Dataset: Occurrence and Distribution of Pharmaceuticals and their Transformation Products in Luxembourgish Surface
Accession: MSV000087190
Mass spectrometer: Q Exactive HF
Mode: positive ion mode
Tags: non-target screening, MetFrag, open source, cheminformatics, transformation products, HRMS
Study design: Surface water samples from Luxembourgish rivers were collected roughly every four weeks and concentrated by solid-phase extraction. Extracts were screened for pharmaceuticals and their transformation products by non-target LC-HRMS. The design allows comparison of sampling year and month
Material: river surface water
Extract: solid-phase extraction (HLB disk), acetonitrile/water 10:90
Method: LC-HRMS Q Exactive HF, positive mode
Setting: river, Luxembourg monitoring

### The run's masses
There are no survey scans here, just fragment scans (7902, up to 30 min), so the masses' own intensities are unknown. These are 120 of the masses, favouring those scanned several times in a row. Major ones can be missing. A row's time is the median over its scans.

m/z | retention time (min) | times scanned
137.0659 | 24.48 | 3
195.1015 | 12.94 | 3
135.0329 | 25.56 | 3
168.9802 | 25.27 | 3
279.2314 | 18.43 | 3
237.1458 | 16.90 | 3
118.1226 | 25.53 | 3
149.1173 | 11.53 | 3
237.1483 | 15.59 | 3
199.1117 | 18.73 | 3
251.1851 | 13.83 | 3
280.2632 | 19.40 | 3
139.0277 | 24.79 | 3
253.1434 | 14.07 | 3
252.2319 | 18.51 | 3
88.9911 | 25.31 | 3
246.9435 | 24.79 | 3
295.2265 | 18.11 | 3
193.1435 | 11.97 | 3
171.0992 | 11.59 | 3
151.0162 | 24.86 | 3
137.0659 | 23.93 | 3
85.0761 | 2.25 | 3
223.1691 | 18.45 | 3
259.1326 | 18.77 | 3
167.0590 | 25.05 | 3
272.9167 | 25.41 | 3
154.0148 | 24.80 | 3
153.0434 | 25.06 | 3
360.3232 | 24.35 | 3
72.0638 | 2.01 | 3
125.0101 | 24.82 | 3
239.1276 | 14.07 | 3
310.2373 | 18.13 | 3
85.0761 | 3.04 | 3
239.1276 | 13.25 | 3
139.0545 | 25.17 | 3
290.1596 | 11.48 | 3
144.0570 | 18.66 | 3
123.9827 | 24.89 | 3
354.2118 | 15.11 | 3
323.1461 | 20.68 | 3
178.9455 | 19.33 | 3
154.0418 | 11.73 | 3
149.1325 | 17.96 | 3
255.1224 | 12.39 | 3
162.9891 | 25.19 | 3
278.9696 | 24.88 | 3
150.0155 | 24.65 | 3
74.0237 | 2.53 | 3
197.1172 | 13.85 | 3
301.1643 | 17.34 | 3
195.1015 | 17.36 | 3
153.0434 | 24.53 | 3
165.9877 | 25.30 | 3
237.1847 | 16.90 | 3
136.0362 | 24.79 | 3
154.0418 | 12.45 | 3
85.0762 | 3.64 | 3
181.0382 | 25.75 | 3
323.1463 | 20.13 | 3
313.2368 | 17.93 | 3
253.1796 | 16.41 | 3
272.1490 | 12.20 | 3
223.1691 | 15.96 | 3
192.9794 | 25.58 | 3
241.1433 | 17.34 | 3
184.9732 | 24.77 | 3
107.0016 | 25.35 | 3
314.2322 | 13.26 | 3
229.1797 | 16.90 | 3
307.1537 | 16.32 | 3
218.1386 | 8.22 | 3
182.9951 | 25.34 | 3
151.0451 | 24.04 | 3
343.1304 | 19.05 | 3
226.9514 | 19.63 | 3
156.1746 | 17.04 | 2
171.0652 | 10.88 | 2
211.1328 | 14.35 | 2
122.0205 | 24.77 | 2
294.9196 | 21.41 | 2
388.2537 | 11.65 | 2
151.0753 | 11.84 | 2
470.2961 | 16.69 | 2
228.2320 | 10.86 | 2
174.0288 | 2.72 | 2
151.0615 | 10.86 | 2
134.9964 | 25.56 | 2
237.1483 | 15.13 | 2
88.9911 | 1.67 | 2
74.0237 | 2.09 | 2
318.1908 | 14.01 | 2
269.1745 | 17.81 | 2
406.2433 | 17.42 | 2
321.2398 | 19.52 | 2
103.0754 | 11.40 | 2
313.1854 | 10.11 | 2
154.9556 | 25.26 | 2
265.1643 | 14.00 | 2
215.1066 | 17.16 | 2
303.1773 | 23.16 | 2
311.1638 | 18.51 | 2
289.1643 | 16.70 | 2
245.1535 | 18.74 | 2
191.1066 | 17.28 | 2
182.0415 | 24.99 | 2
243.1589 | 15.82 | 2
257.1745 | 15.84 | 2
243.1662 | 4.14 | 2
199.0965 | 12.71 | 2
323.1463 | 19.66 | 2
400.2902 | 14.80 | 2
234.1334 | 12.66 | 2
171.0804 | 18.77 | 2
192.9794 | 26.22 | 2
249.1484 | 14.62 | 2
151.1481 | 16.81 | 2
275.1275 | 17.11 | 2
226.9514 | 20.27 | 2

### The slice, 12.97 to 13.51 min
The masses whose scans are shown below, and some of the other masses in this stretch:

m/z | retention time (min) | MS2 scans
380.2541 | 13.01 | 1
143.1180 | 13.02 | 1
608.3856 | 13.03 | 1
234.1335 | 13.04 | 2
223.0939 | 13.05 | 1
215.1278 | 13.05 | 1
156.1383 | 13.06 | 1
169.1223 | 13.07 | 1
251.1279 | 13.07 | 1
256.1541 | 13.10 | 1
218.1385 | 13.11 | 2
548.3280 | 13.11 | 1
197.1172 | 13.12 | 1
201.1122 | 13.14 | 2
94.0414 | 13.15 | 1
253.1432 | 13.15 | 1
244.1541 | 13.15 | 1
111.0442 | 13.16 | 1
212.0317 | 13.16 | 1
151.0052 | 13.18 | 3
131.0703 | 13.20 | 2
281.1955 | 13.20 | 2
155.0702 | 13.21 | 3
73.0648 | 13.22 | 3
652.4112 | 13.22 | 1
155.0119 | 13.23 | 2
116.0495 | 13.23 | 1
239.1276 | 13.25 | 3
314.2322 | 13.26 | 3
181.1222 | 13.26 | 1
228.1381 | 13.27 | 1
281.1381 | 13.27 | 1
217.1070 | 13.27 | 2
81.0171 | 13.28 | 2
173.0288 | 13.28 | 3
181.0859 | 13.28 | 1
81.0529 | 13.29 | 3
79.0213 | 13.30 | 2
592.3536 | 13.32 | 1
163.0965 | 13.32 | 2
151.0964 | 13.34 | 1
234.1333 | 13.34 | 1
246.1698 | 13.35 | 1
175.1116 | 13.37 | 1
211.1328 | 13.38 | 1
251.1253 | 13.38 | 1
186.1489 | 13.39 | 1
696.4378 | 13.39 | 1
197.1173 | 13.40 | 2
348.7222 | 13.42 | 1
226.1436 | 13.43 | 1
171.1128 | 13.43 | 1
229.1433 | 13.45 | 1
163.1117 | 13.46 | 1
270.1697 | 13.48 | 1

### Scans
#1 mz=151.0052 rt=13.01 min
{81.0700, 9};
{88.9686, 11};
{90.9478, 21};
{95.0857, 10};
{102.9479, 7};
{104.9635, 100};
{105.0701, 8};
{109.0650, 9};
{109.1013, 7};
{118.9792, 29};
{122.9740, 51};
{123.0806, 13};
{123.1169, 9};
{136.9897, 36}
Likely inorganic or metal-containing ion.

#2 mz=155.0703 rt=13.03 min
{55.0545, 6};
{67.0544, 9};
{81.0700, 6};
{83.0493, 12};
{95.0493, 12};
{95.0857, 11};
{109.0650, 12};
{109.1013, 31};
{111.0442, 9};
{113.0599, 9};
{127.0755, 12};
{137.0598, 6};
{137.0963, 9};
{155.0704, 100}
The ion is C8H11O3+. May be an in-source fragment.
Peak assignments: 55.0545 = C4H7+ (C4H4O3 lost) | 67.0544 = C5H7+ (C3H4O3 lost) | 81.0700 = C6H9+ (C2H2O3 lost) | 83.0493 = C5H7O+ (C3H4O2 lost) | 95.0493 = C6H7O+ (C2H4O2 lost) | 109.0650 = C7H9O+ (CH2O2 lost) | 111.0442 = C6H7O2+ (C2H4O lost) | 113.0599 = C6H9O2+ (C2H2O lost) | 127.0755 = C7H11O2+ (CO lost) | 137.0598 = C8H9O2+ (H2O lost) | 155.0704 = precursor

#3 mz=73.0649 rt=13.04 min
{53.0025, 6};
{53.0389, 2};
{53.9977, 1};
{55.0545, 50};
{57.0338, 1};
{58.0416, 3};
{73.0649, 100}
Likely formula C4H8O ([M+H]+, ion C4H9O+). Likely class: Organooxygen compounds.
Structure candidates for C4H8O [M+H]+, most likely first: Butanone, CCC(C)=O, p=0.47 | 2-methylpropanal, CC(C)C=O, p=0.11 | none of these, p=0.42
Peak assignments: 55.0545 = C4H7+ (H2O lost) | 73.0649 = precursor

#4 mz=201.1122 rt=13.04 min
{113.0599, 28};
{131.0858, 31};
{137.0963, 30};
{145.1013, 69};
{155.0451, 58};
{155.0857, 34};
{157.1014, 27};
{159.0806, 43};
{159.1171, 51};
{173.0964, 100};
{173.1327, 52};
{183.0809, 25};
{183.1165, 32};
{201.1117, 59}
Likely formula C10H16O4 ([M+H]+, ion C10H17O4+).

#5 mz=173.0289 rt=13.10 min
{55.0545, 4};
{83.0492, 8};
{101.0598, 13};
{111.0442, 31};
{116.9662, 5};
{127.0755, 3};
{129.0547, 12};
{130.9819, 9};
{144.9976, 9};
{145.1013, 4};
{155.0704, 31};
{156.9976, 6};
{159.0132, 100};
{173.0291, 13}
No confident match or formula.

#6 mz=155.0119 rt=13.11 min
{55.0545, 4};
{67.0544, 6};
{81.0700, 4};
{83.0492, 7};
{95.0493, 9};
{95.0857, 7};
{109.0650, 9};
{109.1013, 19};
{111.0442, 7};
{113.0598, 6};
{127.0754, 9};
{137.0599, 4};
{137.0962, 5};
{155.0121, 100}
Tentative composition C5H4ClN4+.

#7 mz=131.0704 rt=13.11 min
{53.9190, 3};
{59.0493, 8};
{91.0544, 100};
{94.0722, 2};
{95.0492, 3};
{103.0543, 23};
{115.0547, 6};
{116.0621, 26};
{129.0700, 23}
Tentative composition C6H11O3+. May be an in-source fragment.

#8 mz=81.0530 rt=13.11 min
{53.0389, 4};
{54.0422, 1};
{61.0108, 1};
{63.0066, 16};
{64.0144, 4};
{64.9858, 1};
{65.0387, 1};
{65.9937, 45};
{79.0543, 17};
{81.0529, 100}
Tentative composition C5H6N+. What was isolated is the M+1 isotope of that ion.

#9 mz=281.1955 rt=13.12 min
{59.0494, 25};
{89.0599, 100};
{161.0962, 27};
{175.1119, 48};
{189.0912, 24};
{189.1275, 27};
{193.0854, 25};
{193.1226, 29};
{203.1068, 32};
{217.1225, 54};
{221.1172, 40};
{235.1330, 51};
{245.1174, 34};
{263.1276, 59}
The ion is C13H29O6+. A better scan would help confirm this.

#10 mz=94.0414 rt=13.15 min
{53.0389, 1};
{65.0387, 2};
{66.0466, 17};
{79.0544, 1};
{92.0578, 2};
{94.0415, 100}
Neutral losses: CO to 66.0466. Fragments with one fitting formula: 65.0387 C5H5+, 53.0389 C4H5+.

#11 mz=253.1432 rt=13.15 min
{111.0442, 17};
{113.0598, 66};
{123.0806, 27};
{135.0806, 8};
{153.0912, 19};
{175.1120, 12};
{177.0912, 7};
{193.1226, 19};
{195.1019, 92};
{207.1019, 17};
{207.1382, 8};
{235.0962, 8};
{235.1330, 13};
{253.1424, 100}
The ion is C14H21O4+.
Peak assignments: 111.0442 = C6H7O2+ (C8H14O2 lost) | 113.0598 = C6H9O2+ (C8H12O2 lost) | 123.0806 = C8H11O+ (C6H10O3 lost) | 135.0806 = C9H11O+ (C5H10O3 lost) | 153.0912 = C9H13O2+ (C5H8O2 lost) | 175.1120 = C12H15O+ (C2H6O3 lost) | 177.0912 = C11H13O2+ (C3H8O2 lost) | 193.1226 = C12H17O2+ (C2H4O2 lost) | 195.1019 = C11H15O3+ (C3H6O lost) | 207.1019 = C12H15O3+ (C2H6O lost) | 207.1382 = C13H19O2+ (CH2O2 lost) | 235.1330 = C14H19O3+ (H2O lost) | 253.1424 = precursor

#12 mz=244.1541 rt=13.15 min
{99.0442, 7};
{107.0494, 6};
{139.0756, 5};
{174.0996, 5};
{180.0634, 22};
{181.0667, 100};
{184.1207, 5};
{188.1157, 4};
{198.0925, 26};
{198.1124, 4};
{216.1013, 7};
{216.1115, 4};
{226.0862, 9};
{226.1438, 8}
The ion is C12H22NO4+. A better scan would help confirm this.

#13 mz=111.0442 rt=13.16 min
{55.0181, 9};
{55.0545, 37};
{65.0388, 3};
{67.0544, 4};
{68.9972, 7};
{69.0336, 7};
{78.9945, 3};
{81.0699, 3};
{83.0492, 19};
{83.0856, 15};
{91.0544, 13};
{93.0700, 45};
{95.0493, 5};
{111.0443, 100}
Likely formula C6H6O2 ([M+H]+, ion C6H7O2+).
Structure candidates for C6H6O2 [M+H]+, most likely first: Resorcinol, Oc1cccc(O)c1, p=0.06 | Hydroquinone, Oc1ccc(O)cc1, p=0.06 | none of these, p=0.88
Peak assignments: 55.0181 = C3H3O+ (C3H4O lost) | 55.0545 = C4H7+ (C2O2 lost) | 65.0388 = C5H5+ (CH2O2 lost) | 67.0544 = C5H7+ (CO2 lost) | 68.9972 = C3HO2+ (C3H6 lost) | 69.0336 = C4H5O+ (C2H2O lost) | 83.0492 = C5H7O+ (CO lost) | 111.0443 = precursor

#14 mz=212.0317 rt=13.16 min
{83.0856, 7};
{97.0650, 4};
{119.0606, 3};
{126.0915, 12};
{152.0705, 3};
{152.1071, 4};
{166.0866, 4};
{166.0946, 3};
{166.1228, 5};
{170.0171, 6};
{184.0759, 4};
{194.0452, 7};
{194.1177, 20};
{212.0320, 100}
Unknown.

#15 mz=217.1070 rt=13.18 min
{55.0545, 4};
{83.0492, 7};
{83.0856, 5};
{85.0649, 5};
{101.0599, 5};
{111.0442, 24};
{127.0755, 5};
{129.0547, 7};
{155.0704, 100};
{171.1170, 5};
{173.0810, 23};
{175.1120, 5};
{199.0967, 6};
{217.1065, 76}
Tentatively Lactone G (AA-DEG), O=C1CCCCC(=O)OCCOCCO1 or a related isomer (C10H16O5, [M+H]+).
Structure candidates for C10H16O5 [M+H]+, most likely first: Lactone G (AA-DEG), O=C1CCCCC(=O)OCCOCCO1, p=0.46 | none of these, p=0.54
Peak assignments: 55.0545 = C4H7+ (C6H10O5 lost) | 83.0492 = C5H7O+ (C5H10O4 lost) | 83.0856 = C6H11+ (C4H6O5 lost) | 85.0649 = C5H9O+ (C5H8O4 lost) | 101.0599 = C5H9O2+ (C5H8O3 lost) | 111.0442 = C6H7O2+ (C4H10O3 lost) | 127.0755 = C7H11O2+ (C3H6O3 lost) | 129.0547 = C6H9O3+ (C4H8O2 lost) | 155.0704 = C8H11O3+ (C2H6O2 lost) | 173.0810 = C8H13O4+ (C2H4O lost) | 199.0967 = C10H15O4+ (H2O lost) | 217.1065 = precursor

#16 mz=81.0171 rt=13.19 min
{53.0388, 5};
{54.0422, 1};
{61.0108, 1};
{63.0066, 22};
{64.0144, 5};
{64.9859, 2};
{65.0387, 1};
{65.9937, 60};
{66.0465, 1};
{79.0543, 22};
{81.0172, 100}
Neutral losses: H2O to 63.0066.

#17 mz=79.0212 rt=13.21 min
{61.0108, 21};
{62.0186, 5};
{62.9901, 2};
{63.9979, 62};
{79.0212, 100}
C2H6OS, seen as [M+H]+; assigned to Dimethyl sulfoxide, C[S+](C)[O-].
Structure candidates for C2H6OS [M+H]+, most likely first: Dimethyl sulfoxide, C[S+](C)[O-], p=0.90 | none of these, p=0.10
Peak assignments: 61.0108 = C2H5S+ (H2O lost) | 79.0212 = precursor

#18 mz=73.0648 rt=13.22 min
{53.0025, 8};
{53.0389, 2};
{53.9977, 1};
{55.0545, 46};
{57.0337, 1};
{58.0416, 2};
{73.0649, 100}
Likely formula C4H8O ([M+H]+, ion C4H9O+). Likely class: Organooxygen compounds.
Structure candidates for C4H8O [M+H]+, most likely first: Butanone, CCC(C)=O, p=0.47 | 2-methylpropanal, CC(C)C=O, p=0.11 | none of these, p=0.42
Peak assignments: 55.0545 = C4H7+ (H2O lost) | 73.0649 = precursor

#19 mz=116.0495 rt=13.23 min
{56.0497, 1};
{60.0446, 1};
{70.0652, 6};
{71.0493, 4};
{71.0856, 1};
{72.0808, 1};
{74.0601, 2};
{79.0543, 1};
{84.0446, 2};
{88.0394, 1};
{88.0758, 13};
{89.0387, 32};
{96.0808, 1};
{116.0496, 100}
The ion is C8H6N+.
Peak assignments: 89.0387 = C7H5+ (HCN lost) | 116.0496 = precursor

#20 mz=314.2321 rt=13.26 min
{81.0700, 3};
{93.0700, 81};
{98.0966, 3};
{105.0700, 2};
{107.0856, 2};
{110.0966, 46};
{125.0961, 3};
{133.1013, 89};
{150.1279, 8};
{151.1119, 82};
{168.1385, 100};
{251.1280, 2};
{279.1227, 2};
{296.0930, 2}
The ion is C17H32NO4+.
Peak assignments: 93.0700 = C7H9+ | 110.0966 = C7H12N+ | 133.1013 = C10H13+ | 150.1279 = C10H16N+ (C7H16O4 lost) | 151.1119 = C10H15O+ (C7H17NO3 lost) | 168.1385 = C10H18NO+ (C7H14O3 lost)

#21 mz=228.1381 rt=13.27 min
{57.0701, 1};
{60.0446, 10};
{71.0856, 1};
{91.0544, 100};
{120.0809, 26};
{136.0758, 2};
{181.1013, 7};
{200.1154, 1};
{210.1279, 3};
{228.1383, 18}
Likely formula C15H17NO ([M+H]+, ion C15H18NO+). Likely class: Benzene and substituted derivatives.
Peak assignments: 60.0446 = C2H6NO+ (C13H12 lost) | 91.0544 = C7H7+ (C8H11NO lost) | 120.0809 = C8H10N+ (C7H8O lost) | 181.1013 = C14H13+ (CH5NO lost) | 228.1383 = precursor

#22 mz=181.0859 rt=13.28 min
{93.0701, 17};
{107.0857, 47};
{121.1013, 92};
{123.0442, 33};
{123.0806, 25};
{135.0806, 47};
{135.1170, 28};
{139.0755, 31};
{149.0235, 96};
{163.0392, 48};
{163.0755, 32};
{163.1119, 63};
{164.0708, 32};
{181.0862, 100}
The ion is C10H13O3+.
Peak assignments: 93.0701 = C7H9+ (C3H4O3 lost) | 107.0857 = C8H11+ (C2H2O3 lost) | 123.0442 = C7H7O2+ (C3H6O lost) | 123.0806 = C8H11O+ (C2H2O2 lost) | 135.0806 = C9H11O+ (CH2O2 lost) | 139.0755 = C8H11O2+ (C2H2O lost) | 163.0755 = C10H11O2+ (H2O lost) | 181.0862 = precursor

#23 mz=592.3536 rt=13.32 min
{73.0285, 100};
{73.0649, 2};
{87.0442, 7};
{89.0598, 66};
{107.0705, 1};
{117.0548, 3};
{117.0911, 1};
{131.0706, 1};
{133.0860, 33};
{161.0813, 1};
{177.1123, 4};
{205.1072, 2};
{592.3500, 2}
Likely formula C25H50O14 ([M+NH4]+, ion C25H54NO14+). Likely class: Carboxylic acids and derivatives.
Structure candidates for C25H50O14 [M+NH4]+, most likely first: O=COCCOCCOCCOCCOCCOCCOCCOCCOCCOCCOCCOCCO (in silico), p=0.19 | COC(=O)COCCOCCOCCOCCOCCOCCOCCOCCOCCOCCOCCO, p=0.05 | O=C(O)CCOCCOCCOCCOCCOCCOCCOCCOCCOCCOCCOCCO, p=0.04 | none of these, p=0.72
Peak assignments: 73.0285 = C3H5O2+ | 87.0442 = C4H7O2+ | 89.0598 = C4H9O2+ | 133.0860 = C6H13O3+ | 177.1123 = C8H17O4+ | 592.3500 = precursor

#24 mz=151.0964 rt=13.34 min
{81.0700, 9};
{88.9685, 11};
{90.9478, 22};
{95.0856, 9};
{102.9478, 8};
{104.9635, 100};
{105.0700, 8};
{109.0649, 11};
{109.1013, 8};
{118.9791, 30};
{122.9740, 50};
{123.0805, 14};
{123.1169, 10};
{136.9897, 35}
Likely formula C6H14O4 ([M+H]+, ion C6H15O4+). Some main peaks are unassigned, so the spectrum may be mixed.

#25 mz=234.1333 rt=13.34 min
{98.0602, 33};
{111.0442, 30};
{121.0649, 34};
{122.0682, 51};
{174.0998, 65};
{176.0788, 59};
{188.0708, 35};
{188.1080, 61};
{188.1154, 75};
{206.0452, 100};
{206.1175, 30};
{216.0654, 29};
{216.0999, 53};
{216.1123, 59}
Tentative composition C10H20NO5+. A better scan would help confirm this.

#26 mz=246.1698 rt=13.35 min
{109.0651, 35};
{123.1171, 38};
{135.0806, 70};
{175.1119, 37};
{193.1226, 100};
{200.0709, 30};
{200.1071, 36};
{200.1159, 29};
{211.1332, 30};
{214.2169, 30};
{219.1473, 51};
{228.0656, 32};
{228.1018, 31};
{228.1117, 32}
The ion is C12H24NO4+.

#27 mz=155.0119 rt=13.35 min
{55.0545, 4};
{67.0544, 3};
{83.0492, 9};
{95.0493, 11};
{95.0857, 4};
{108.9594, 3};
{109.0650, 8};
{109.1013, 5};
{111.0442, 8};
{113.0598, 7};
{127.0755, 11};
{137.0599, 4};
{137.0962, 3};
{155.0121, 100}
Tentative composition C5H4ClN4+.

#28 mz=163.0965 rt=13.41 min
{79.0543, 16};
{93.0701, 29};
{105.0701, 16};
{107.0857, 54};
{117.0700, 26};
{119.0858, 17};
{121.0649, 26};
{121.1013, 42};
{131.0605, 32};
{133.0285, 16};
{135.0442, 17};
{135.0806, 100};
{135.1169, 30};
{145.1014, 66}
Fragments with one fitting formula: 131.0605 C8H7N2+.

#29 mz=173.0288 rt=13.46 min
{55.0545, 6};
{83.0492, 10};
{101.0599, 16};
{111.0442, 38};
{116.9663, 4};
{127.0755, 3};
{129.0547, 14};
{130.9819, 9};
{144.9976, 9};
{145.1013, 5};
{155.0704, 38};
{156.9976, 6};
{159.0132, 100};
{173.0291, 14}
Fragments with one fitting formula: 101.0599 C5H9O2+, 55.0545 C4H7+.

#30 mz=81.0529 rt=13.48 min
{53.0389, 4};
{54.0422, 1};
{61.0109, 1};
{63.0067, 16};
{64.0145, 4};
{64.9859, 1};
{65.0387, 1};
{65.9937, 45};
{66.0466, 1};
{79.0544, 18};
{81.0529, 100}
Tentative composition C5H6N+. What was isolated is the M+1 isotope of that ion.

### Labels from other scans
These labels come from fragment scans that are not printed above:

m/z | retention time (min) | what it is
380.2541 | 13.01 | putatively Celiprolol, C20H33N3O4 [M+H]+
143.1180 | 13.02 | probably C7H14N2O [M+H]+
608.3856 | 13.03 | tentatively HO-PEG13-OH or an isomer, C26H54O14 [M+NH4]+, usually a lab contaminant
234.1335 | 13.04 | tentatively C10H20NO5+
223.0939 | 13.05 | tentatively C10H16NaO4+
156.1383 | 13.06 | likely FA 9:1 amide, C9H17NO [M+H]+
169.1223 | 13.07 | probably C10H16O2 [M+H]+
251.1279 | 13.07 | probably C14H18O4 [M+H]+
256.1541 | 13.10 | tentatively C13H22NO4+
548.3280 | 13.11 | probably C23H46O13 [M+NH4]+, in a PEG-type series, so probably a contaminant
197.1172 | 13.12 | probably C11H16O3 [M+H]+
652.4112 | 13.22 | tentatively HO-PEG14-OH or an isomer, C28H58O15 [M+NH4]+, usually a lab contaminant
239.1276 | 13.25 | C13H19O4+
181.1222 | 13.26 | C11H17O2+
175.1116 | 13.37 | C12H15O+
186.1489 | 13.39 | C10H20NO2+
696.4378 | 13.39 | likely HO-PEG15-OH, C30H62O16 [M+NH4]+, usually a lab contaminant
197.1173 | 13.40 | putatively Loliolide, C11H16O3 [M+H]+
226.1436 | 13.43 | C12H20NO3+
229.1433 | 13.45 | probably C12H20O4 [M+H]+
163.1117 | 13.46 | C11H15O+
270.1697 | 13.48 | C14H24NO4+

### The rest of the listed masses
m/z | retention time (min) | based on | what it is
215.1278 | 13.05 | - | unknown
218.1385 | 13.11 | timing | probably [M+NH4]+ of the molecule that gives 201.1122 (C10H16O4)
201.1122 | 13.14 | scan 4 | probably C10H16O4 [M+H]+
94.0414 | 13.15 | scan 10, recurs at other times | unknown (perhaps background, or a peak's tail)
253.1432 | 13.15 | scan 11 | C14H21O4+
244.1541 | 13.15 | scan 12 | probably C12H22NO4+
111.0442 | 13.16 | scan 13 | probably C6H6O2 [M+H]+
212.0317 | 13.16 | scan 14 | unknown
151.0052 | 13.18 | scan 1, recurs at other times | probably an inorganic or metal-containing ion (perhaps background, or a peak's tail)
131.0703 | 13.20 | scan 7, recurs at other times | tentatively C6H11O3+ (perhaps background, or a peak's tail)
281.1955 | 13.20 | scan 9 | probably C13H29O6+, in a PEG-type series, so probably a contaminant
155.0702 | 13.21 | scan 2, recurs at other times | C8H11O3+ (perhaps background, or a peak's tail)
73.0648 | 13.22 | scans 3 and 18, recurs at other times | probably C4H8O [M+H]+ (perhaps background, or a peak's tail)
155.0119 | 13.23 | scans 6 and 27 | tentatively C5H4ClN4+
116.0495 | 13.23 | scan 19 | C8H6N+
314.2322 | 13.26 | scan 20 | C17H32NO4+
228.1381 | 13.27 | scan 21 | probably C15H17NO [M+H]+
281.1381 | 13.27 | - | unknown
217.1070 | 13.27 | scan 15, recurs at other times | tentatively Lactone G (AA-DEG) or an isomer, C10H16O5 [M+H]+, usually a lab contaminant (perhaps background, or a peak's tail)
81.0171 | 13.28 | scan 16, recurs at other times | unknown (perhaps background, or a peak's tail)
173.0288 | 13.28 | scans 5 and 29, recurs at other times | unknown (perhaps background, or a peak's tail)
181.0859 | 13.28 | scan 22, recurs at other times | C10H13O3+ (perhaps background, or a peak's tail)
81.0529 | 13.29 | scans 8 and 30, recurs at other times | perhaps an isotope peak of C5H6N+ (perhaps background, or a peak's tail)
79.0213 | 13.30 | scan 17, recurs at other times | Dimethyl sulfoxide, C2H6OS [M+H]+, usually a lab contaminant (perhaps background, or a peak's tail)
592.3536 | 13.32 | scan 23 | probably C25H50O14 [M+NH4]+, in a PEG-type series, so probably a contaminant
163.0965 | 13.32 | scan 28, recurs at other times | unknown (perhaps background, or a peak's tail)
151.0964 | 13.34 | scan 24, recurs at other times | probably C6H14O4 [M+H]+ (the spectrum may be mixed) (perhaps background, or a peak's tail)
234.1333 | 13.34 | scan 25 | tentatively C10H20NO5+
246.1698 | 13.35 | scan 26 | probably C12H24NO4+
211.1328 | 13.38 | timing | probably [M+H-H2O]+ of the molecule that gives 229.1433 (C12H20O4)
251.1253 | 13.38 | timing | probably [M+Na]+ of the molecule that gives 229.1433 (C12H20O4)
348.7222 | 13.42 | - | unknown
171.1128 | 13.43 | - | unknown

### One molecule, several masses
- At 13.14 min, 2 masses probably come from one molecule, C10H16O4: 201.1122 [M+H]+ and 218.1385 [M+NH4]+.
- At 13.45 min, 3 masses probably come from one molecule, C12H20O4: 229.1433 [M+H]+, 251.1253 [M+Na]+ and 211.1328 [M+H-H2O]+.